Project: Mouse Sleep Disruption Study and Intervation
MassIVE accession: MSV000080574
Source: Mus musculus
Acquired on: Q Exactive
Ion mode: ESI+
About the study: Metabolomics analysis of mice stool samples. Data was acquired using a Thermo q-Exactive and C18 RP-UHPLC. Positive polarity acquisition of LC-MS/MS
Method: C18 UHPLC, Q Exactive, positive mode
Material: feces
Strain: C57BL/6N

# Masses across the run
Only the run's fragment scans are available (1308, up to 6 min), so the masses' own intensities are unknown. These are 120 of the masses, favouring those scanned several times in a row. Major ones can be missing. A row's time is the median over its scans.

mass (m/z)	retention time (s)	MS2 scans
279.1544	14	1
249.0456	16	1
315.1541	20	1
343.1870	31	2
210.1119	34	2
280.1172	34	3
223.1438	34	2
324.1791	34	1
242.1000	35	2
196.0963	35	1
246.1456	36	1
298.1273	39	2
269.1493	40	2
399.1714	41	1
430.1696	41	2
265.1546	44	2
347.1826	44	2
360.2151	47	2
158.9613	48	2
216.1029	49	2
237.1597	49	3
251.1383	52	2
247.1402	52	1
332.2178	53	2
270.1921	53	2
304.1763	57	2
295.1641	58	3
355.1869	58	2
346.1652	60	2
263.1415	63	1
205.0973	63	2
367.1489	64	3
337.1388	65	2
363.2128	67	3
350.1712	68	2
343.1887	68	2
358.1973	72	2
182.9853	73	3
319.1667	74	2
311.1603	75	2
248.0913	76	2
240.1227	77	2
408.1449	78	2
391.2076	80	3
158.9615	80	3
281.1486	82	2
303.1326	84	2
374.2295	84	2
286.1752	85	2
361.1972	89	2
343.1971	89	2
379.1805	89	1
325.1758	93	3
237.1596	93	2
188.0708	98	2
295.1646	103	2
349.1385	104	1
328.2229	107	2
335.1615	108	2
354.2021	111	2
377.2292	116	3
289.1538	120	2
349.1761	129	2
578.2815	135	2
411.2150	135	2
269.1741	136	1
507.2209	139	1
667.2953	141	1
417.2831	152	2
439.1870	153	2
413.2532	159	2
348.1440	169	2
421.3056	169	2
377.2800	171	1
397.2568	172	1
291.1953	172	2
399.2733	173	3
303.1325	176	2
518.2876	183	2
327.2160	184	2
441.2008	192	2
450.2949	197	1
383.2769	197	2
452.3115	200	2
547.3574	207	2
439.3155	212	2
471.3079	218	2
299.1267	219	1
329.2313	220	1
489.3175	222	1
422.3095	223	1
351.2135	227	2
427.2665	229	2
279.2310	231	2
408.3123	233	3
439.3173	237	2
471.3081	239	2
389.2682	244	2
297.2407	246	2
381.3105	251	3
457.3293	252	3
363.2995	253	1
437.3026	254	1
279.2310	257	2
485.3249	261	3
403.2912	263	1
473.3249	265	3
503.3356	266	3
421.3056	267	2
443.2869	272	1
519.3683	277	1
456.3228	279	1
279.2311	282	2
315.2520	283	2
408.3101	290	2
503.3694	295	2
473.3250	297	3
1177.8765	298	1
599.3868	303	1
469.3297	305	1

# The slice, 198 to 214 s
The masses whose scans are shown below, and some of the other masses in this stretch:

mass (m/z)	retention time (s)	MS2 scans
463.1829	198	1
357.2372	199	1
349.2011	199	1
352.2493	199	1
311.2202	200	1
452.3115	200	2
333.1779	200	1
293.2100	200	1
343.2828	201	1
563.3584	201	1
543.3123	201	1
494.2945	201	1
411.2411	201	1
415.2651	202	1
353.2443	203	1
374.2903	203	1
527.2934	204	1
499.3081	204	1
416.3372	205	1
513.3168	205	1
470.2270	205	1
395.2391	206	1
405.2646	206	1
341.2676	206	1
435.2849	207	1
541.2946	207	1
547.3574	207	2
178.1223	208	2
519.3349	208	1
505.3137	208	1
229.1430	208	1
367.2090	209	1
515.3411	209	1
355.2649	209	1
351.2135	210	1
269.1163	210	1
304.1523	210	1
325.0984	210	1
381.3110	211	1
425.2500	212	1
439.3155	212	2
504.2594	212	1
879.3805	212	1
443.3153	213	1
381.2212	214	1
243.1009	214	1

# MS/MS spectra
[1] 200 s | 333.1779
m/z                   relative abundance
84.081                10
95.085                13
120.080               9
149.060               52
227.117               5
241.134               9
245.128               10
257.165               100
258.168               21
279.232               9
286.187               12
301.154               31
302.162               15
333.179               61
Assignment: Tentative composition C18H25N2O4+.
Annotated peaks: 84.081 = C5H10N+; 95.085 = C7H11+; 120.080 = C8H10N+; 149.060 = C9H9O2+; 227.117 = C14H15N2O+; 241.134 = C15H17N2O+; 245.128 = C14H17N2O2+; 257.165 = C16H21N2O+; 301.154 = C17H21N2O3+; 302.162 = C17H22N2O3+•; 333.179 = precursor

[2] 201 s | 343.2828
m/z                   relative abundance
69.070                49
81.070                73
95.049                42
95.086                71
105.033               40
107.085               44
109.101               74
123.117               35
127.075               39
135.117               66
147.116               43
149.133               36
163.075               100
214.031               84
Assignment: Fragments with one fitting formula: 135.117 C10H15+, 123.117 C9H15+, 109.101 C8H13+, 107.085 C8H11+, 95.086 C7H11+, 81.070 C6H9+, 69.070 C5H9+.

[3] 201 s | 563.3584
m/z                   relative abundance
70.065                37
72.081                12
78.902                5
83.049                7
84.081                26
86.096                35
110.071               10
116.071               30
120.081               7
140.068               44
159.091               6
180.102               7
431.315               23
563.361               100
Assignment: Neutral losses: C5H8O4 to 431.315. Fragments with one fitting formula: 159.091 C10H11N2+, 120.081 C8H10N+, 116.071 C5H10NO2+, 86.096 C5H12N+, 84.081 C5H10N+, 83.049 C5H7O+, 72.081 C4H10N+, 70.065 C4H8N+. Commonly read as 120.081 (phenylalanine immonium), 86.096 (leucine or isoleucine immonium), 84.081 (lysine or pipecolate immonium), though other structures fit.

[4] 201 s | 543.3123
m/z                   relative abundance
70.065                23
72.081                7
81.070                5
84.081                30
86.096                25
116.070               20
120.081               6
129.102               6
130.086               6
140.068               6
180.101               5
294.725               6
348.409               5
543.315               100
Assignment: Fragments with one fitting formula: 120.081 C8H10N+, 116.070 C5H10NO2+, 86.096 C5H12N+, 84.081 C5H10N+, 81.070 C6H9+, 72.081 C4H10N+, 70.065 C4H8N+. Commonly read as 120.081 (phenylalanine immonium), 86.096 (leucine or isoleucine immonium), 84.081 (lysine or pipecolate immonium), though other structures fit.

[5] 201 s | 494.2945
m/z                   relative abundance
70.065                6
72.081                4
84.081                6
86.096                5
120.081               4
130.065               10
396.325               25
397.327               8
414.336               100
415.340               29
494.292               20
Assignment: C27H44NO5S+; most likely C27H43NO5S as [M+H]+. No structure assigned. This scan alone may not settle the call.
Annotated peaks: 70.065 = C4H8N+; 72.081 = C4H10N+; 84.081 = C5H10N+; 86.096 = C5H12N+; 120.081 = C8H10N+; 130.065 = C9H8N+; 396.325 = C27H42NO+; 414.336 = C27H44NO2+; 494.292 = precursor

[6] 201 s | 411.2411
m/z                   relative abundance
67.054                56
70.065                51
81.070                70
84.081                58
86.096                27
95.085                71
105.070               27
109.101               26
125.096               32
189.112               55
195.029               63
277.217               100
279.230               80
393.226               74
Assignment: Fragments with one fitting formula: 109.101 C8H13+, 105.070 C8H9+, 95.085 C7H11+, 86.096 C5H12N+, 84.081 C5H10N+, 81.070 C6H9+, 70.065 C4H8N+, 67.054 C5H7+. Commonly read as 86.096 (leucine or isoleucine immonium), 84.081 (lysine or pipecolate immonium), 70.065 (proline immonium), though other structures fit.

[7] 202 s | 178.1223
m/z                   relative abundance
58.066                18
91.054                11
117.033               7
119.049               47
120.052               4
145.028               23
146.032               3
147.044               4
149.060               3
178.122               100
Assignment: C11H16NO+; most likely C11H16NO as [M]+. No structure assigned. This scan alone may not settle the call.
Possible structures for C11H16NO [M]+ (probability): 0.23 (3-formylphenyl)methyl-trimethylazanium, C[N+](C)(C)Cc1cccc(C=O)c1; 0.13 trimethyl(phenacyl)azanium, C[N+](C)(C)CC(=O)c1ccccc1; 0.08 (2-formylphenyl)methyl-trimethylazanium, C[N+](C)(C)Cc1ccccc1C=O; 0.03 (4-formylphenyl)methyl-trimethylazanium, C[N+](C)(C)Cc1ccc(C=O)cc1; 0.53 none of these
Annotated peaks: 58.066 = C3H8N+; 91.054 = C7H7+; 119.049 = C8H7O+; 178.122 = precursor

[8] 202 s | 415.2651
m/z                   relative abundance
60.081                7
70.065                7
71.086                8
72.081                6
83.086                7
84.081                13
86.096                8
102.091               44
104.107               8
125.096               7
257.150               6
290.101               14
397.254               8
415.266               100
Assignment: Neutral losses: H2O to 397.254. Fragments with one fitting formula: 104.107 C5H14NO+, 86.096 C5H12N+, 84.081 C5H10N+, 83.086 C6H11+, 72.081 C4H10N+, 71.086 C5H11+, 70.065 C4H8N+, 60.081 C3H10N+. Commonly read as 104.107 (choline), 86.096 (leucine or isoleucine immonium), 84.081 (lysine or pipecolate immonium), though other structures fit.

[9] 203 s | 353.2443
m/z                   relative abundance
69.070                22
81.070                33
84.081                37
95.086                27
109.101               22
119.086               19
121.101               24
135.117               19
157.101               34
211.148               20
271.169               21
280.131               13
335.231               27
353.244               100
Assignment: Candidate ion formulas, none certain: C19H33N2O4+ 0.80. If right, neutral C19H32N2O4, [M+H]+. If C19H33N2O4+: peaks explained: 335.231 C19H31N2O3+, 271.169 C18H23O2+, 211.148 C16H19+, 157.101 C12H13+, 135.117 C10H15+, 121.101 C9H13+, 119.086 C9H11+, 109.101 C8H13+, 95.086 C7H11+, 84.081 C5H10N+, 81.070 C6H9+, 69.070 C5H9+.

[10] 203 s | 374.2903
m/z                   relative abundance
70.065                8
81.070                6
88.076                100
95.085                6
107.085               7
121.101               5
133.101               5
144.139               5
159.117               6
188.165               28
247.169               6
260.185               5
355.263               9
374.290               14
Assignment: C20H40NO5+; most likely C20H39NO5 as [M+H]+. No structure assigned. This scan alone may not settle the call.
Annotated peaks: 70.065 = C4H8N+; 81.070 = C6H9+; 88.076 = C4H10NO+; 95.085 = C7H11+; 107.085 = C8H11+; 121.101 = C9H13+; 133.101 = C10H13+; 144.139 = C8H18NO+; 159.117 = C12H15+; 188.165 = C10H22NO2+; 260.185 = C13H26NO4+; 374.290 = precursor

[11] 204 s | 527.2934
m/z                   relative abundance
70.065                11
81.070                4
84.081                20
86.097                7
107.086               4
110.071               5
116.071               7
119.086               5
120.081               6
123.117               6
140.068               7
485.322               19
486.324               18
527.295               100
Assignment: Fragments with one fitting formula: 123.117 C9H15+, 120.081 C8H10N+, 119.086 C9H11+, 116.071 C5H10NO2+, 107.086 C8H11+, 86.097 C5H12N+, 84.081 C5H10N+, 81.070 C6H9+, 70.065 C4H8N+. Commonly read as 120.081 (phenylalanine immonium), 86.097 (leucine or isoleucine immonium), 84.081 (lysine or pipecolate immonium), though other structures fit.

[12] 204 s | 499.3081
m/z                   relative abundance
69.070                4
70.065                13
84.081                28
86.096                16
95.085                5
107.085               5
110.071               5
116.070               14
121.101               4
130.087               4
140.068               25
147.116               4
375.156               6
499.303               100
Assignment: Fragments with one fitting formula: 121.101 C9H13+, 116.070 C5H10NO2+, 110.071 C5H8N3+, 107.085 C8H11+, 95.085 C7H11+, 86.096 C5H12N+, 84.081 C5H10N+, 70.065 C4H8N+, 69.070 C5H9+. Commonly read as 110.071 (histidine immonium), 86.096 (leucine or isoleucine immonium), 84.081 (lysine or pipecolate immonium), though other structures fit.

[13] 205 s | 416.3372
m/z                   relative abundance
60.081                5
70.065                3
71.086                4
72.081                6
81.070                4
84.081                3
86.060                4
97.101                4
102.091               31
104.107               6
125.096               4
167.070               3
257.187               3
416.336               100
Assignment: Tentative composition C23H46NO5+.
Annotated peaks: 60.081 = C3H10N+; 70.065 = C4H8N+; 71.086 = C5H11+; 72.081 = C4H10N+; 81.070 = C6H9+; 84.081 = C5H10N+; 86.060 = C4H8NO+; 97.101 = C7H13+; 102.091 = C5H12NO+; 104.107 = C5H14NO+; 125.096 = C8H13O+; 167.070 = C9H11O3+; 416.336 = precursor

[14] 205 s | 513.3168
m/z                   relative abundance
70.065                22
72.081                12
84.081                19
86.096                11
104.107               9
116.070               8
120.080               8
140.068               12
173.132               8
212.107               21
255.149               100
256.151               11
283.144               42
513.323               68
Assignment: Fragments with one fitting formula: 173.132 C13H17+, 120.080 C8H10N+, 116.070 C5H10NO2+, 104.107 C5H14NO+, 86.096 C5H12N+, 84.081 C5H10N+, 72.081 C4H10N+, 70.065 C4H8N+. Commonly read as 84.081 (lysine or pipecolate immonium), 70.065 (proline immonium), though other structures fit.

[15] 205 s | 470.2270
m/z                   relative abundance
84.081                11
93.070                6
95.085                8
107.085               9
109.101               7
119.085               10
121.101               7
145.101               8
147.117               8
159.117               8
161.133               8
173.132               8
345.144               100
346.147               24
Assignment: Fragments with one fitting formula: 173.132 C13H17+, 161.133 C12H17+, 159.117 C12H15+, 147.117 C11H15+, 145.101 C11H13+, 121.101 C9H13+, 119.085 C9H11+, 109.101 C8H13+, 107.085 C8H11+, 95.085 C7H11+, 93.070 C7H9+, 84.081 C5H10N+. Candidate ion formulas, none certain: C25H32N3O6+ 0.19.

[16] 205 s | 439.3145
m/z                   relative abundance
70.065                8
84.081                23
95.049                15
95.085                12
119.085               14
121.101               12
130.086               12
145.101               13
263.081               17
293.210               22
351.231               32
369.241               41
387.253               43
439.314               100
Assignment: Fragments with one fitting formula: 145.101 C11H13+, 121.101 C9H13+, 119.085 C9H11+, 95.085 C7H11+, 84.081 C5H10N+, 70.065 C4H8N+. Commonly read as 84.081 (lysine or pipecolate immonium), 70.065 (proline immonium), though other structures fit.

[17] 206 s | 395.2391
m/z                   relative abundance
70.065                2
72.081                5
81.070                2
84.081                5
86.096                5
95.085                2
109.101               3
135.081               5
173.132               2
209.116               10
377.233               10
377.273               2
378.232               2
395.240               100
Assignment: Fragments with one fitting formula: 173.132 C13H17+, 109.101 C8H13+, 95.085 C7H11+, 86.096 C5H12N+, 84.081 C5H10N+, 81.070 C6H9+, 72.081 C4H10N+, 70.065 C4H8N+. Commonly read as 86.096 (leucine or isoleucine immonium), 84.081 (lysine or pipecolate immonium), 70.065 (proline immonium), though other structures fit.

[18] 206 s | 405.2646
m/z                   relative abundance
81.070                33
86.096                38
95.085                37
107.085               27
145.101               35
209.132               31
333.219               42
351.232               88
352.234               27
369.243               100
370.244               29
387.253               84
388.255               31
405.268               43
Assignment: Neutral losses: H2O to 387.253, 2 H2O to 369.243, 3 H2O to 351.232. Fragments with one fitting formula: 145.101 C11H13+, 107.085 C8H11+, 95.085 C7H11+, 86.096 C5H12N+, 81.070 C6H9+. Commonly read as 86.096 (leucine or isoleucine immonium), though other structures fit.

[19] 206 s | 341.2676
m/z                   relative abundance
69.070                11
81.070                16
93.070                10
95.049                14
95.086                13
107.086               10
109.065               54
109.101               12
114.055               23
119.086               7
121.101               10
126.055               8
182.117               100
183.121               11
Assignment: Tentative composition C20H37O4+. Some main peaks are unassigned, so the spectrum may be mixed.

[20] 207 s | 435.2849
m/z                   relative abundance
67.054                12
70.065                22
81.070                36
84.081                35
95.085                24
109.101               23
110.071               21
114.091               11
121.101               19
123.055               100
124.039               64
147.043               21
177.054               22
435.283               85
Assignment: Tentative composition C24H39N2O5+. This scan alone may not settle the call.
Annotated peaks: 67.054 = C5H7+; 70.065 = C4H8N+; 81.070 = C6H9+; 84.081 = C5H10N+; 95.085 = C7H11+; 109.101 = C8H13+; 114.091 = C6H12NO+; 121.101 = C9H13+; 123.055 = C6H7N2O+; 124.039 = C6H6NO2+; 147.043 = C9H7O2+; 177.054 = C10H9O3+; 435.283 = precursor

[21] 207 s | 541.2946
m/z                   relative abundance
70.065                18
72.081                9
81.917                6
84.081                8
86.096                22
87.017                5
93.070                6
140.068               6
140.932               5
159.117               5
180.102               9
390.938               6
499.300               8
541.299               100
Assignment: Fragments with one fitting formula: 159.117 C12H15+, 93.070 C7H9+, 86.096 C5H12N+, 84.081 C5H10N+, 72.081 C4H10N+, 70.065 C4H8N+. Commonly read as 86.096 (leucine or isoleucine immonium), 84.081 (lysine or pipecolate immonium), 70.065 (proline immonium), though other structures fit.

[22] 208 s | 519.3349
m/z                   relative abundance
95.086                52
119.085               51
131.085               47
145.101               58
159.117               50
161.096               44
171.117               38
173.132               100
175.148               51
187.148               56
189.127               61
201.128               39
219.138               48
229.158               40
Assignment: Fragments with one fitting formula: 173.132 C13H17+, 171.117 C13H15+, 159.117 C12H15+, 145.101 C11H13+, 131.085 C10H11+, 119.085 C9H11+, 95.086 C7H11+.

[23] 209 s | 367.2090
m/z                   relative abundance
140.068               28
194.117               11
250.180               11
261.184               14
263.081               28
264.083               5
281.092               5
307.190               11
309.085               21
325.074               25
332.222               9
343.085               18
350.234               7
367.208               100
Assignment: Neutral losses: C2H4O2 to 307.190.

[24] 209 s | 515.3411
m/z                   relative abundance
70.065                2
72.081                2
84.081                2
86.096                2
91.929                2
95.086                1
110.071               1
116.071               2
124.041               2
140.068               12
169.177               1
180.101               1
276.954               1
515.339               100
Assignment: Fragments with one fitting formula: 116.071 C5H10NO2+, 95.086 C7H11+, 86.096 C5H12N+, 84.081 C5H10N+, 72.081 C4H10N+, 70.065 C4H8N+. Commonly read as 86.096 (leucine or isoleucine immonium), 84.081 (lysine or pipecolate immonium), 70.065 (proline immonium), though other structures fit.

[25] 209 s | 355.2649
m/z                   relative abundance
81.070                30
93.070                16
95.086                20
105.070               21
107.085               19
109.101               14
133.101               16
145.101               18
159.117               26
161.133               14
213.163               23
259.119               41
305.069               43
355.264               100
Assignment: Tentative composition C24H35O2+.
Annotated peaks: 81.070 = C6H9+; 93.070 = C7H9+; 95.086 = C7H11+; 105.070 = C8H9+; 107.085 = C8H11+; 109.101 = C8H13+; 133.101 = C10H13+; 145.101 = C11H13+; 159.117 = C12H15+; 161.133 = C12H17+; 213.163 = C16H21+; 355.264 = precursor

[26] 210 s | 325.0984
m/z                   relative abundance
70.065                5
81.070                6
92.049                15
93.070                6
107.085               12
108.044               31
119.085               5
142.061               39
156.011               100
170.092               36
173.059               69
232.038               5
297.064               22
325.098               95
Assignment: C13H17N4O4S+; most likely C13H16N4O4S as [M+H]+. No structure assigned. This scan alone may not settle the call.
Annotated peaks: 70.065 = C4H8N+; 81.070 = C6H9+; 92.049 = C6H6N+; 93.070 = C7H9+; 107.085 = C8H11+; 108.044 = C6H6NO+; 119.085 = C9H11+; 142.061 = C5H8N3O2+; 156.011 = C6H6NO2S+; 170.092 = C7H12N3O2+; 173.059 = C11H9O2+; 232.038 = C7H10N3O4S+; 297.064 = C11H13N4O4S+; 325.098 = precursor

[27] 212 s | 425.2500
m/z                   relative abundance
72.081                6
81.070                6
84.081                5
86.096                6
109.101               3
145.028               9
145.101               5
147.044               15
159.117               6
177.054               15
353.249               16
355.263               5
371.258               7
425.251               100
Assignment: Fragments with one fitting formula: 159.117 C12H15+, 145.101 C11H13+, 109.101 C8H13+, 86.096 C5H12N+, 84.081 C5H10N+, 81.070 C6H9+, 72.081 C4H10N+. Commonly read as 86.096 (leucine or isoleucine immonium), 84.081 (lysine or pipecolate immonium), though other structures fit.

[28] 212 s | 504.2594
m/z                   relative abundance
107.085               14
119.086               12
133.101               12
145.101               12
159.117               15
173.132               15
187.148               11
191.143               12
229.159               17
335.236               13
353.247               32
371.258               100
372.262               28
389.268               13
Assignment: Ion formula C24H42NO8S+; adduct and structure open.

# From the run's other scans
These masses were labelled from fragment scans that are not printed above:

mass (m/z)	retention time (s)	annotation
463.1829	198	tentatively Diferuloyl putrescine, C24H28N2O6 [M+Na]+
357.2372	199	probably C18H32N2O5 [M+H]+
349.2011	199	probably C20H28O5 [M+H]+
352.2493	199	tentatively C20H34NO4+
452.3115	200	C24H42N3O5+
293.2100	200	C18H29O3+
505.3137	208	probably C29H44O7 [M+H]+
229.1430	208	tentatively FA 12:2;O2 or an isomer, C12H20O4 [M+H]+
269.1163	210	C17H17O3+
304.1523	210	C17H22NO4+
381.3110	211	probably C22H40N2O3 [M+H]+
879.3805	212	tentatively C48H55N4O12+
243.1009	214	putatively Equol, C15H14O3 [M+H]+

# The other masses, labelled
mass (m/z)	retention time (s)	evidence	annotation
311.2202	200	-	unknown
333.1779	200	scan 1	tentatively C18H25N2O4+
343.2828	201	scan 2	unknown
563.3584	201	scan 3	unknown
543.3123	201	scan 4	unknown
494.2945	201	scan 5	probably C27H43NO5S [M+H]+
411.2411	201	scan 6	unknown
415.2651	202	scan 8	unknown
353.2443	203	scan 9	unknown
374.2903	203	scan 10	probably C20H39NO5 [M+H]+
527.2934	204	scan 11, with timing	probably [M+Na]+ of the molecule that gives 505.3137 (C29H44O7)
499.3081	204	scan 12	unknown
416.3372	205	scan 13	tentatively C23H46NO5+
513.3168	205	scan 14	unknown
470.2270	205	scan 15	unknown
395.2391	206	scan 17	unknown
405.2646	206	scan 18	unknown
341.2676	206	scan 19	tentatively C20H37O4+ (the spectrum may be mixed)
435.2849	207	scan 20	tentatively C24H39N2O5+
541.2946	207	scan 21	unknown
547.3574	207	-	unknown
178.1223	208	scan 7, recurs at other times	probably C11H16NO [M]+ (perhaps background, or a peak's tail)
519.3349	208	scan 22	unknown
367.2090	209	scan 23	unknown
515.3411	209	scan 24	unknown
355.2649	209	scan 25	tentatively C24H35O2+
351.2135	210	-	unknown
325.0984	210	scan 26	probably C13H16N4O4S [M+H]+
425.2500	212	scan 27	unknown
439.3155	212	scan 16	unknown
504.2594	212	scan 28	probably C24H42NO8S+
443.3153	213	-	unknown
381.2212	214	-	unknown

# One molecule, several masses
- At 208 s, 2 masses probably come from one molecule, C29H44O7: 505.3137 [M+H]+ and 527.2934 [M+Na]+.